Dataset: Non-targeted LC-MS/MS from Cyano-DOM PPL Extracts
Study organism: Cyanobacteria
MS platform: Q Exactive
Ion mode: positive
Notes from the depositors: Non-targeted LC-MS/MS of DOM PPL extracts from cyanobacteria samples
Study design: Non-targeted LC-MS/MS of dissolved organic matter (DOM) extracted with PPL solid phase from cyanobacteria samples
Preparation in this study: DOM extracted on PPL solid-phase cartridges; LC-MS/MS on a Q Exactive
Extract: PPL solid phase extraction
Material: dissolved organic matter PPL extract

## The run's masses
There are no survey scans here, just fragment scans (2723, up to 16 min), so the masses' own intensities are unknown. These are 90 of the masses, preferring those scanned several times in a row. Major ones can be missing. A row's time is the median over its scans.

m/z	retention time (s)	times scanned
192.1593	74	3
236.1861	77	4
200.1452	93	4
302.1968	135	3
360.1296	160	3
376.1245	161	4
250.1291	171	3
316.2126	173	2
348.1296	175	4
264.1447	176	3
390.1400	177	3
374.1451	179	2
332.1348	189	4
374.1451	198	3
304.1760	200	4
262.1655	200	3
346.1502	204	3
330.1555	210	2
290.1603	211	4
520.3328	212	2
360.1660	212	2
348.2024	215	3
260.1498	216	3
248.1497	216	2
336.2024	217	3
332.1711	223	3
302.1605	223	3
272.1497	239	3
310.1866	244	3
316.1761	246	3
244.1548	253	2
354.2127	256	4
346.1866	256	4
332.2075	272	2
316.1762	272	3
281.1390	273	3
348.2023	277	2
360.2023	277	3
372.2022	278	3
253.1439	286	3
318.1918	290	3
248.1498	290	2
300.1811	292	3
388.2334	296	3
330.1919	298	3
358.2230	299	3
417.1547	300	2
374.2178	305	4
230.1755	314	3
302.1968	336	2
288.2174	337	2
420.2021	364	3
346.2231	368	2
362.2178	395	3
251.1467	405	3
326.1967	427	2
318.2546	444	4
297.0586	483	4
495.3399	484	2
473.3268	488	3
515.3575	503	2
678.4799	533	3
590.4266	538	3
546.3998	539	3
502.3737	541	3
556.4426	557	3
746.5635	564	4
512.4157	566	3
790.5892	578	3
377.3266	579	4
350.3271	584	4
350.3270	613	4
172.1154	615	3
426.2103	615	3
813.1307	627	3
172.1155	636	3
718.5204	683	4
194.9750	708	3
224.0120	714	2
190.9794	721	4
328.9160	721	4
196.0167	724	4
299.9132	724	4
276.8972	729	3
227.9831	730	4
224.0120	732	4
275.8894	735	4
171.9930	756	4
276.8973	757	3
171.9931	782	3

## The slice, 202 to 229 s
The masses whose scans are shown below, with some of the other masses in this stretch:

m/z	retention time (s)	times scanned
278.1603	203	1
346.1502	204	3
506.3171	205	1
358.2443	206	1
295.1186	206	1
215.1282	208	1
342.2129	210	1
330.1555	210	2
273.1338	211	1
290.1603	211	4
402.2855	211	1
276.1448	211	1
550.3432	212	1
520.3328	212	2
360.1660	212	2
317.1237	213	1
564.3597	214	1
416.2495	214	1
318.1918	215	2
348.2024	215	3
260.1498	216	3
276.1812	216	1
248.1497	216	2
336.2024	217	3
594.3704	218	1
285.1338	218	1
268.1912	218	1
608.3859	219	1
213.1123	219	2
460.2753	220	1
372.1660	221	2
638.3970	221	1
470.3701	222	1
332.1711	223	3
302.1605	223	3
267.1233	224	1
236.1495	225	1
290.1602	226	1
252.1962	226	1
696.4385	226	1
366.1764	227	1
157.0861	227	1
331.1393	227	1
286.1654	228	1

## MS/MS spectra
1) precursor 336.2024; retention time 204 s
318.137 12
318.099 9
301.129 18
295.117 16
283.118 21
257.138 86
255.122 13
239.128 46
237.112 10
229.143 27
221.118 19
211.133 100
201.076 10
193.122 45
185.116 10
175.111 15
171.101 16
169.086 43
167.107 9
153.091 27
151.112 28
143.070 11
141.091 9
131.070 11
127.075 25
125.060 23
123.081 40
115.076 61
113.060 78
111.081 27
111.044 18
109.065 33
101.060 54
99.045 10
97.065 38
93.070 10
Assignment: Best ion formula, uncertain: C15H30NO7+. Estimated probability 0.56.
Annotated peaks:
- 93.070 C7H9+
- 97.065 C6H9O+
- 99.045 C5H7O2+
- 101.060 C5H9O2+
- 109.065 C7H9O+
- 111.044 C6H7O2+
- 111.081 C7H11O+
- 113.060 C6H9O2+
- 115.076 C6H11O2+
- 123.081 C8H11O+
- 125.060 C7H9O2+
- 127.075 C7H11O2+
- 131.070 C6H11O3+
- 141.091 C8H13O2+
- 143.070 C7H11O3+
- 151.112 C10H15O+
- 153.091 C9H13O2+
- 167.107 C10H15O2+
- 169.086 C9H13O3+
- 171.101 C9H15O3+
- 175.111 C12H15O+
- 193.122 C12H17O2+
- 211.133 C12H19O3+
- 221.118 C13H17O3+
- 229.143 C12H21O4+
- 237.112 C13H17O4+
- 239.128 C13H19O4+
- 255.122 C13H19O5+
- 257.138 C13H21O5+

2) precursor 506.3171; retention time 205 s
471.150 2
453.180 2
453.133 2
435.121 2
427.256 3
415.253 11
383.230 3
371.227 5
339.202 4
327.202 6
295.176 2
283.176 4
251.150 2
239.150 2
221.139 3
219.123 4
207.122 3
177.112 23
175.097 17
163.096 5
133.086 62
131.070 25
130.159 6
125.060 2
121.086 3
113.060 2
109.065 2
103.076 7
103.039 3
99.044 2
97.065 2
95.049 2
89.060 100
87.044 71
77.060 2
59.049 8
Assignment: C21H48NO12+; most likely C21H44O12 as [M+NH4]+. No structure assigned. Estimated probability 0.95.
Annotated peaks:
- 59.049 C3H7O+
- 87.044 C4H7O2+
- 89.060 C4H9O2+
- 103.076 C5H11O2+
- 131.070 C6H11O3+
- 133.086 C6H13O3+
- 163.096 C7H15O4+
- 175.097 C8H15O4+
- 177.112 C8H17O4+
- 219.123 C10H19O5+
- 327.202 C14H31O8+
- 371.227 C16H35O9+
- 415.253 C18H39O10+ (C3H9NO2 lost)

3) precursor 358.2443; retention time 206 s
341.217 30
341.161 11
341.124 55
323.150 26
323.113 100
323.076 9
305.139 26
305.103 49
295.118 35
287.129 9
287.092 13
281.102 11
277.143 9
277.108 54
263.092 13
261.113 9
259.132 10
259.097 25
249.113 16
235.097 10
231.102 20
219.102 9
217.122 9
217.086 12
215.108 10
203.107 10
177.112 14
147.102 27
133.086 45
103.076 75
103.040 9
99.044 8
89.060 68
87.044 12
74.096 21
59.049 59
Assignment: Composition C15H36NO8+; not identified further. Some main peaks are unassigned, so the spectrum may be mixed.

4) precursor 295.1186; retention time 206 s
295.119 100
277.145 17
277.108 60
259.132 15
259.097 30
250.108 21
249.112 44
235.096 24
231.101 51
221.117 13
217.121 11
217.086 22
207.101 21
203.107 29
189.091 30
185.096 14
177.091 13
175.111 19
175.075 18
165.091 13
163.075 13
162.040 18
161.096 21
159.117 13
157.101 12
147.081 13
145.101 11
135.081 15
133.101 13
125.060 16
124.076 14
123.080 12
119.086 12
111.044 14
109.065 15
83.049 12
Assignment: Composition C15H19O6+; not identified further. Estimated probability 0.99.
Annotated peaks:
- 83.049 C5H7O+
- 109.065 C7H9O+
- 111.044 C6H7O2+
- 119.086 C9H11+
- 123.080 C8H11O+
- 125.060 C7H9O2+
- 133.101 C10H13+
- 135.081 C9H11O+
- 145.101 C11H13+
- 147.081 C10H11O+
- 157.101 C12H13+
- 159.117 C12H15+
- 161.096 C11H13O+
- 163.075 C10H11O2+
- 165.091 C10H13O2+
- 175.075 C11H11O2+
- 175.111 C12H15O+
- 177.091 C11H13O2+
- 185.096 C13H13O+
- 189.091 C12H13O2+
- 203.107 C13H15O2+ (C2H4O4 lost)
- 207.101 C12H15O3+ (C3H4O3 lost)
- 217.086 C13H13O3+ (C2H6O3 lost)
- 217.121 C14H17O2+ (CH2O4 lost)
- 221.117 C13H17O3+ (C2H2O3 lost)
- 231.101 C14H15O3+ (CH2O2 + H2O lost)
- 235.096 C13H15O4+ (C2H4O2 lost)
- 249.112 C14H17O4+ (CH2O2 lost)
- 259.097 C15H15O4+ (2 H2O lost)
- 277.108 C15H17O5+ (H2O lost)
- 295.119 C15H19O6+ (precursor)

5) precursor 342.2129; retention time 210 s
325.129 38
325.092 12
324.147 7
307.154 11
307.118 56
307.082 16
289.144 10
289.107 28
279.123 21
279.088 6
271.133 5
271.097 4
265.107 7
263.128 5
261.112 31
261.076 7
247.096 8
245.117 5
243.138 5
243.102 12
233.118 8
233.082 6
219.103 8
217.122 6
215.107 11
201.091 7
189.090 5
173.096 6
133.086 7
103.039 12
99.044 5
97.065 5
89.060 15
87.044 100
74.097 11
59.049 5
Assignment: C14H32NO8+; most likely C14H28O8 as [M+NH4]+. No structure assigned. Some main peaks are unassigned, so the spectrum may be mixed.

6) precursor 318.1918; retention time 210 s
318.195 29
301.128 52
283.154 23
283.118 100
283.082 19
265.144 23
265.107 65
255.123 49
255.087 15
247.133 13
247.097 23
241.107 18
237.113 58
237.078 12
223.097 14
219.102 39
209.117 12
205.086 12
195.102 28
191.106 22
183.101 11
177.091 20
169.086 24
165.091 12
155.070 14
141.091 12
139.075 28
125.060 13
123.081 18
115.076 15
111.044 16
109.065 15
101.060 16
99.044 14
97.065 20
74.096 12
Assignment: Best ion formula, uncertain: C15H28NO6+. Estimated probability 0.54.
Annotated peaks:
- 97.065 C6H9O+
- 99.044 C5H7O2+
- 101.060 C5H9O2+
- 109.065 C7H9O+
- 111.044 C6H7O2+
- 115.076 C6H11O2+
- 123.081 C8H11O+
- 125.060 C7H9O2+
- 139.075 C8H11O2+
- 141.091 C8H13O2+
- 155.070 C8H11O3+
- 165.091 C10H13O2+
- 169.086 C9H13O3+
- 183.101 C10H15O3+
- 191.106 C12H15O2+
- 205.086 C12H13O3+
- 209.117 C12H17O3+
- 219.102 C13H15O3+
- 223.097 C12H15O4+
- 237.113 C13H17O4+
- 241.107 C12H17O5+
- 247.133 C15H19O3+
- 255.123 C13H19O5+
- 265.144 C15H21O4+ (2 H2O + NH3 lost)
- 283.154 C15H23O5+ (H2O + NH3 lost)
- 318.195 C15H28NO6+ (precursor)

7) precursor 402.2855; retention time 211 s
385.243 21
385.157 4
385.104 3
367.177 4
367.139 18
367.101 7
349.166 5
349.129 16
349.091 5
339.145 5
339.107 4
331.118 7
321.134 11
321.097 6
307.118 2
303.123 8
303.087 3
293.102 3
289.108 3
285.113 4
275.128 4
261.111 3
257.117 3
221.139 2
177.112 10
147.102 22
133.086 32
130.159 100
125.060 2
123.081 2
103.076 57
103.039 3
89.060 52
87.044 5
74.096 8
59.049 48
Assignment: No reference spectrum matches. Ranked ion formulas (unconfirmed): C21H40NO6+, score 0.48. Low-mass fragments fit 147.102 C7H15O3+, 130.159 C8H20N+, 103.076 C5H11O2+, 89.060 C4H9O2+, 74.096 C4H12N+, 59.049 C3H7O+.

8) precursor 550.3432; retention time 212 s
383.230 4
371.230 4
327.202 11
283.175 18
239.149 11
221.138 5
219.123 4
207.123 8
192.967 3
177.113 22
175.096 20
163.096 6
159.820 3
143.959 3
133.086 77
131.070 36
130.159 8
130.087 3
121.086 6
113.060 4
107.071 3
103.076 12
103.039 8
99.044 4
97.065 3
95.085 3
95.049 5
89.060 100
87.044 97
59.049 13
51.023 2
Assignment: C23H52NO13+; most likely C23H48O13 as [M+NH4]+. No structure assigned. Estimated probability 0.87.
Annotated peaks:
- 59.049 C3H7O+
- 87.044 C4H7O2+
- 89.060 C4H9O2+
- 95.049 C6H7O+
- 103.039 C4H7O3+
- 103.076 C5H11O2+
- 113.060 C6H9O2+
- 121.086 C5H13O3+
- 131.070 C6H11O3+
- 133.086 C6H13O3+
- 163.096 C7H15O4+
- 175.096 C8H15O4+
- 177.113 C8H17O4+
- 207.123 C9H19O5+
- 219.123 C10H19O5+
- 221.138 C10H21O5+
- 239.149 C10H23O6+
- 283.175 C12H27O7+
- 327.202 C14H31O8+

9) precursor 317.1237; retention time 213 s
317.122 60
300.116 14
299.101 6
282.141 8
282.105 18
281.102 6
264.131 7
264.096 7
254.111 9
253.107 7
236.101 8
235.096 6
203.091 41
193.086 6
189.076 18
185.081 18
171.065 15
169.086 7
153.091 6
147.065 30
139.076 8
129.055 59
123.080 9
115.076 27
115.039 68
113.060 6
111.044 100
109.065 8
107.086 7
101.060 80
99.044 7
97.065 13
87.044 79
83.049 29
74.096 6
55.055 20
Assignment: Best ion formula, uncertain: C14H21O8+. Estimated probability 0.89.
Annotated peaks:
- 55.055 C4H7+
- 83.049 C5H7O+
- 87.044 C4H7O2+
- 97.065 C6H9O+
- 99.044 C5H7O2+
- 101.060 C5H9O2+
- 107.086 C8H11+
- 109.065 C7H9O+
- 111.044 C6H7O2+
- 113.060 C6H9O2+
- 115.039 C5H7O3+
- 115.076 C6H11O2+
- 123.080 C8H11O+
- 129.055 C6H9O3+
- 139.076 C8H11O2+
- 147.065 C6H11O4+
- 153.091 C9H13O2+
- 169.086 C9H13O3+
- 171.065 C8H11O4+
- 185.081 C9H13O4+
- 189.076 C8H13O5+
- 193.086 C11H13O3+
- 203.091 C9H15O5+
- 235.096 C13H15O4+
- 253.107 C13H17O5+ (CH2O2 + H2O lost)
- 281.102 C14H17O6+ (2 H2O lost)
- 317.122 C14H21O8+ (precursor)

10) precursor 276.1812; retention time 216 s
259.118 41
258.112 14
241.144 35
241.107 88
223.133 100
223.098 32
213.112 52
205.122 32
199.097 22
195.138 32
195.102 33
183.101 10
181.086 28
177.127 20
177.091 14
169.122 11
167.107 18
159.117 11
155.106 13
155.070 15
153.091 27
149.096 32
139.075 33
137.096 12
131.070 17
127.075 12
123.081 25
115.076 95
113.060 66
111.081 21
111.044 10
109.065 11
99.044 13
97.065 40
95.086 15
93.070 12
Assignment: C13H26NO5+; most likely C13H22O5 as [M+NH4]+. No structure assigned. Estimated probability 0.86.
Annotated peaks:
- 93.070 C7H9+
- 95.086 C7H11+
- 97.065 C6H9O+
- 99.044 C5H7O2+
- 109.065 C7H9O+
- 111.044 C6H7O2+
- 111.081 C7H11O+
- 113.060 C6H9O2+
- 115.076 C6H11O2+
- 123.081 C8H11O+
- 127.075 C7H11O2+
- 131.070 C6H11O3+
- 137.096 C9H13O+
- 139.075 C8H11O2+
- 149.096 C10H13O+
- 155.106 C9H15O2+
- 159.117 C12H15+
- 167.107 C10H15O2+
- 169.122 C10H17O2+
- 177.091 C11H13O2+
- 177.127 C12H17O+
- 181.086 C10H13O3+
- 183.101 C10H15O3+
- 195.102 C11H15O3+
- 195.138 C12H19O2+
- 199.097 C10H15O4+
- 205.122 C13H17O2+
- 213.112 C11H17O4+
- 223.133 C13H19O3+ (2 H2O + NH3 lost)
- 241.144 C13H21O4+ (H2O + NH3 lost)

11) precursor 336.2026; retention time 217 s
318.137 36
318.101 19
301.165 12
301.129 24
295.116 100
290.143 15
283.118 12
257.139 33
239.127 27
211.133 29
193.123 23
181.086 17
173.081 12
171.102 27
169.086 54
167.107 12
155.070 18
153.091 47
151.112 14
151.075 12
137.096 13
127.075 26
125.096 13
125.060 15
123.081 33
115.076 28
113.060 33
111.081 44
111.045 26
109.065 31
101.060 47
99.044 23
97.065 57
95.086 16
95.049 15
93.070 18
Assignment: C15H30NO7+; most likely C15H26O7 as [M+NH4]+. No structure assigned. This scan alone may not settle the call. Estimated probability 0.90.
Annotated peaks:
- 93.070 C7H9+
- 95.049 C6H7O+
- 95.086 C7H11+
- 97.065 C6H9O+
- 99.044 C5H7O2+
- 101.060 C5H9O2+
- 109.065 C7H9O+
- 111.045 C6H7O2+
- 111.081 C7H11O+
- 113.060 C6H9O2+
- 115.076 C6H11O2+
- 123.081 C8H11O+
- 125.060 C7H9O2+
- 125.096 C8H13O+
- 127.075 C7H11O2+
- 137.096 C9H13O+
- 151.075 C9H11O2+
- 151.112 C10H15O+
- 153.091 C9H13O2+
- 155.070 C8H11O3+
- 167.107 C10H15O2+
- 169.086 C9H13O3+
- 171.102 C9H15O3+
- 173.081 C8H13O4+
- 181.086 C10H13O3+
- 193.123 C12H17O2+
- 211.133 C12H19O3+
- 239.127 C13H19O4+
- 257.139 C13H21O5+
- 301.165 C15H25O6+ (H2O + NH3 lost)

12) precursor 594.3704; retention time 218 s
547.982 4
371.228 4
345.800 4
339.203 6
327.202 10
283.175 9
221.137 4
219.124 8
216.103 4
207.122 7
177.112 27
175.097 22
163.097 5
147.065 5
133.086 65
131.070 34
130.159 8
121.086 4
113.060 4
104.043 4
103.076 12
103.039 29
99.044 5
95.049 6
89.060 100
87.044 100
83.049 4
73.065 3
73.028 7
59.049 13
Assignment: C25H56NO14+; most likely C25H52O14 as [M+NH4]+. No structure assigned. Estimated probability 0.80.
Annotated peaks:
- 59.049 C3H7O+
- 73.028 C3H5O2+
- 87.044 C4H7O2+
- 89.060 C4H9O2+
- 95.049 C6H7O+
- 99.044 C5H7O2+
- 103.039 C4H7O3+
- 103.076 C5H11O2+
- 121.086 C5H13O3+
- 131.070 C6H11O3+
- 133.086 C6H13O3+
- 147.065 C6H11O4+
- 163.097 C7H15O4+
- 175.097 C8H15O4+
- 177.112 C8H17O4+
- 207.122 C9H19O5+
- 216.103 C13H14NO2+
- 283.175 C12H27O7+
- 327.202 C14H31O8+
- 371.228 C16H35O9+

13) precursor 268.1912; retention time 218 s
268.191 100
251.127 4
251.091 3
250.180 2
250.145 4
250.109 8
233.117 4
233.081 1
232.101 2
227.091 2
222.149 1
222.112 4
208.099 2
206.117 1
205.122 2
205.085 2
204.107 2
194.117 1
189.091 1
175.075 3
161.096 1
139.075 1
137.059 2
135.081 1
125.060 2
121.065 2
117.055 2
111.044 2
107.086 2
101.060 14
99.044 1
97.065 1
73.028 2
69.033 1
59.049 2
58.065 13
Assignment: Composition C15H26NO3+; not identified further. Estimated probability 0.98.
Annotated peaks:
- 58.065 C3H8N+
- 59.049 C3H7O+
- 69.033 C4H5O+
- 73.028 C3H5O2+
- 97.065 C6H9O+
- 99.044 C5H7O2+
- 101.060 C5H9O2+
- 107.086 C8H11+
- 111.044 C6H7O2+
- 117.055 C5H9O3+
- 121.065 C8H9O+
- 125.060 C7H9O2+
- 135.081 C9H11O+
- 137.059 C8H9O2+
- 139.075 C8H11O2+
- 194.117 C11H16NO2+ (C4H10O lost)
- 205.122 C13H17O2+
- 206.117 C12H16NO2+
- 222.149 C13H20NO2+ (C2H6O lost)
- 250.180 C15H24NO2+ (H2O lost)
- 268.191 C15H26NO3+ (precursor)

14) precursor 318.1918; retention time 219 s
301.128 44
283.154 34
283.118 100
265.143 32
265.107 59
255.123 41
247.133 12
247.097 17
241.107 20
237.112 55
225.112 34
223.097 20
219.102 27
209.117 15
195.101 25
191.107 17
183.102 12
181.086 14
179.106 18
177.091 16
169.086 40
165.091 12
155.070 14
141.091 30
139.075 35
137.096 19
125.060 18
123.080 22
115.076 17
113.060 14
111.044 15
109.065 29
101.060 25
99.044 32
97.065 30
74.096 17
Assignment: Best ion formula, uncertain: C15H28NO6+. Estimated probability 0.54.
Annotated peaks:
- 97.065 C6H9O+
- 99.044 C5H7O2+
- 101.060 C5H9O2+
- 109.065 C7H9O+
- 111.044 C6H7O2+
- 113.060 C6H9O2+
- 115.076 C6H11O2+
- 123.080 C8H11O+
- 125.060 C7H9O2+
- 137.096 C9H13O+
- 139.075 C8H11O2+
- 141.091 C8H13O2+
- 155.070 C8H11O3+
- 165.091 C10H13O2+
- 169.086 C9H13O3+
- 183.102 C10H15O3+
- 191.107 C12H15O2+
- 209.117 C12H17O3+
- 219.102 C13H15O3+
- 223.097 C12H15O4+
- 225.112 C12H17O4+
- 237.112 C13H17O4+
- 241.107 C12H17O5+
- 247.133 C15H19O3+
- 255.123 C13H19O5+
- 265.143 C15H21O4+ (2 H2O + NH3 lost)
- 283.154 C15H23O5+ (H2O + NH3 lost)

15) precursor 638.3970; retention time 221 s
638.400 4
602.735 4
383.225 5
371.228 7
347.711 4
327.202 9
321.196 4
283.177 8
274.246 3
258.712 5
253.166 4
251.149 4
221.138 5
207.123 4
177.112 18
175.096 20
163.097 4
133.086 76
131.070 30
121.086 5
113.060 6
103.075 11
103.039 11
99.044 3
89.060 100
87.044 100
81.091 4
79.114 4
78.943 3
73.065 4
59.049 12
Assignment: C27H60NO15+; most likely C27H56O15 as [M+NH4]+. No structure assigned. Estimated probability 0.71.
Annotated peaks:
- 59.049 C3H7O+
- 87.044 C4H7O2+
- 89.060 C4H9O2+
- 103.039 C4H7O3+
- 103.075 C5H11O2+
- 113.060 C6H9O2+
- 121.086 C5H13O3+
- 131.070 C6H11O3+
- 133.086 C6H13O3+
- 163.097 C7H15O4+
- 175.096 C8H15O4+
- 177.112 C8H17O4+
- 207.123 C9H19O5+
- 221.138 C10H21O5+
- 251.149 C11H23O6+
- 253.166 C11H25O6+
- 283.177 C12H27O7+
- 327.202 C14H31O8+
- 371.228 C16H35O9+
- 638.400 C27H60NO15+ (precursor)

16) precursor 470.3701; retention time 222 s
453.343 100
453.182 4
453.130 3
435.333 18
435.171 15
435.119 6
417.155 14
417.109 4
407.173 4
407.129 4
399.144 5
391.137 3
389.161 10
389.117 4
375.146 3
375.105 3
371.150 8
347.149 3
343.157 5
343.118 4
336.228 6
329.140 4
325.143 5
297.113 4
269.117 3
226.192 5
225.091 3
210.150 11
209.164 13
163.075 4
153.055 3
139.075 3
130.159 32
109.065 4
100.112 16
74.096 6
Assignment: Tentatively O=C1CCCCC(=O)NCCCCCCNC(=O)CCCCC(=O)NCCCCCCN1 or a related isomer (C24H44N4O4, [M+NH4]+). Estimated probability 0.50.
Candidates for C24H44N4O4 [M+NH4]+, with the chance of each:
- O=C1CCCCC(=O)NCCCCCCNC(=O)CCCCC(=O)NCCCCCCN1, p=27%
- O=C1CCCCCNC(=O)CCCCCNC(=O)CCCCCNC(=O)CCCCCN1, p=4%
- something else, p=69%
Annotated peaks:
- 74.096 C4H12N+
- 100.112 C6H14N+
- 109.065 C7H9O+
- 130.159 C8H20N+
- 163.075 C10H11O2+
- 209.164 C12H21N2O+
- 210.150 C12H20NO2+
- 226.192 C12H24N3O+
- 435.333 C24H43N4O3+ (H2O + NH3 lost)
- 453.343 C24H45N4O4+ (NH3 lost)

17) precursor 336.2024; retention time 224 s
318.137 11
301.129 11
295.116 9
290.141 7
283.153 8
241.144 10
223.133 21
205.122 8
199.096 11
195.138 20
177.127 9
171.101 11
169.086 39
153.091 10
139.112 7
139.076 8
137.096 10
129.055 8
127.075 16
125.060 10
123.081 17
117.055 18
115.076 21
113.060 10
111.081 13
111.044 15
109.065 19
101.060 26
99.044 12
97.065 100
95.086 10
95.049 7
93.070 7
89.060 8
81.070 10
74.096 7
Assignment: C15H30NO7+; most likely C15H26O7 as [M+NH4]+. No structure assigned. Estimated probability 0.78.
Annotated peaks:
- 81.070 C6H9+
- 89.060 C4H9O2+
- 93.070 C7H9+
- 95.049 C6H7O+
- 95.086 C7H11+
- 97.065 C6H9O+
- 99.044 C5H7O2+
- 101.060 C5H9O2+
- 109.065 C7H9O+
- 111.044 C6H7O2+
- 111.081 C7H11O+
- 113.060 C6H9O2+
- 115.076 C6H11O2+
- 117.055 C5H9O3+
- 123.081 C8H11O+
- 125.060 C7H9O2+
- 127.075 C7H11O2+
- 129.055 C6H9O3+
- 137.096 C9H13O+
- 139.076 C8H11O2+
- 139.112 C9H15O+
- 153.091 C9H13O2+
- 169.086 C9H13O3+
- 171.101 C9H15O3+
- 177.127 C12H17O+
- 195.138 C12H19O2+
- 205.122 C13H17O2+
- 223.133 C13H19O3+
- 241.144 C13H21O4+
- 283.153 C15H23O5+ (2 H2O + NH3 lost)

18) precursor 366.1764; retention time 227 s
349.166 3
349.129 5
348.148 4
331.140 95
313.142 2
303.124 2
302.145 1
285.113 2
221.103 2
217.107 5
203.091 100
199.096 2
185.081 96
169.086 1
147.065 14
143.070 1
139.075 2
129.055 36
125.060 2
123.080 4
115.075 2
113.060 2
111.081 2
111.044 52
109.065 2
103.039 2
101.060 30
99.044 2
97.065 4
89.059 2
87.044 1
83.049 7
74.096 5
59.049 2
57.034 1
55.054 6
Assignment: C15H28NO9+; most likely C15H24O9 as [M+NH4]+. No structure assigned. Estimated probability 0.98.
Candidates for C15H24O9 [M+NH4]+, with the chance of each:
- O=C(O)CCCCC(=O)OCC(CO)OC(=O)CCCCC(=O)O, p=30%
- O=C(O)CCCCC(=O)OCC(O)COC(=O)CCCCC(=O)O (in silico), p=10%
- something else, p=60%
Annotated peaks:
- 55.054 C4H7+
- 83.049 C5H7O+
- 101.060 C5H9O2+
- 111.044 C6H7O2+
- 129.055 C6H9O3+
- 147.065 C6H11O4+
- 185.081 C9H13O4+
- 203.091 C9H15O5+
- 217.107 C10H17O5+
- 331.140 C15H23O8+ (H2O + NH3 lost)

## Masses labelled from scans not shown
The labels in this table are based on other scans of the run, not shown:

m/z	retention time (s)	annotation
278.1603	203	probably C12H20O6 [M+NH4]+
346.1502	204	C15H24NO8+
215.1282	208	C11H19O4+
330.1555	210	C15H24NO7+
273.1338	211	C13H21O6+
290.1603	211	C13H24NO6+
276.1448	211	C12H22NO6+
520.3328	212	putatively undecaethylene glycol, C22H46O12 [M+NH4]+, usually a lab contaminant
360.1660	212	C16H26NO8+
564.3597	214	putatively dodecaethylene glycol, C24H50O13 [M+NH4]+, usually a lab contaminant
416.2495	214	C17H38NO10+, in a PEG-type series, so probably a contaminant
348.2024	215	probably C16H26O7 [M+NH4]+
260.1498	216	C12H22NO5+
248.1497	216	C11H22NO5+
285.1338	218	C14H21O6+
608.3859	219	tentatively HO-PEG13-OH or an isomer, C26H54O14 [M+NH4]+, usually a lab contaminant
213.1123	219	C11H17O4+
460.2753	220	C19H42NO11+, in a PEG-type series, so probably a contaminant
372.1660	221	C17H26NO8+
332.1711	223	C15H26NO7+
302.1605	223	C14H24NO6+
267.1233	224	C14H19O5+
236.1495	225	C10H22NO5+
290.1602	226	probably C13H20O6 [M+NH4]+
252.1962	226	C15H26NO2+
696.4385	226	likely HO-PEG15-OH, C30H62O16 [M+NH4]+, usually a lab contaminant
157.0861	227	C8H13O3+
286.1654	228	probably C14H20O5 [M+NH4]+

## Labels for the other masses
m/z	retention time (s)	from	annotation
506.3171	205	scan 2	probably C21H44O12 [M+NH4]+
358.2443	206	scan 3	probably C15H36NO8+ (the spectrum may be mixed)
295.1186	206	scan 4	C15H19O6+
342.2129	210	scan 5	probably C14H28O8 [M+NH4]+ (the spectrum may be mixed), in a PEG-type series, so probably a contaminant
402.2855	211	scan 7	not assigned
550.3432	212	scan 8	probably C23H48O13 [M+NH4]+
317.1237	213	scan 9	tentatively C14H21O8+
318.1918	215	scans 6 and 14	tentatively C15H28NO6+
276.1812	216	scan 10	probably C13H22O5 [M+NH4]+
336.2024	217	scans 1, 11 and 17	probably C15H26O7 [M+NH4]+
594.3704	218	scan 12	probably C25H52O14 [M+NH4]+
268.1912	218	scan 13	C15H26NO3+
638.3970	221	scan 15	probably C27H56O15 [M+NH4]+
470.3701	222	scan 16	tentatively O=C1CCCCC(=O)NCCCCCCNC(=O)CCCCC(=O)NCCCCCCN1 or an isomer, C24H44N4O4 [M+NH4]+, usually a lab contaminant
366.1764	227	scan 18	probably C15H24O9 [M+NH4]+
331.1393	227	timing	probably [M+H-H2O]+ of the molecule that gives 366.1764 (C15H24O9)

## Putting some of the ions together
- At 227 s, 2 masses probably come from one molecule, C15H24O9: 366.1764 [M+NH4]+ and 331.1393 [M+H-H2O]+.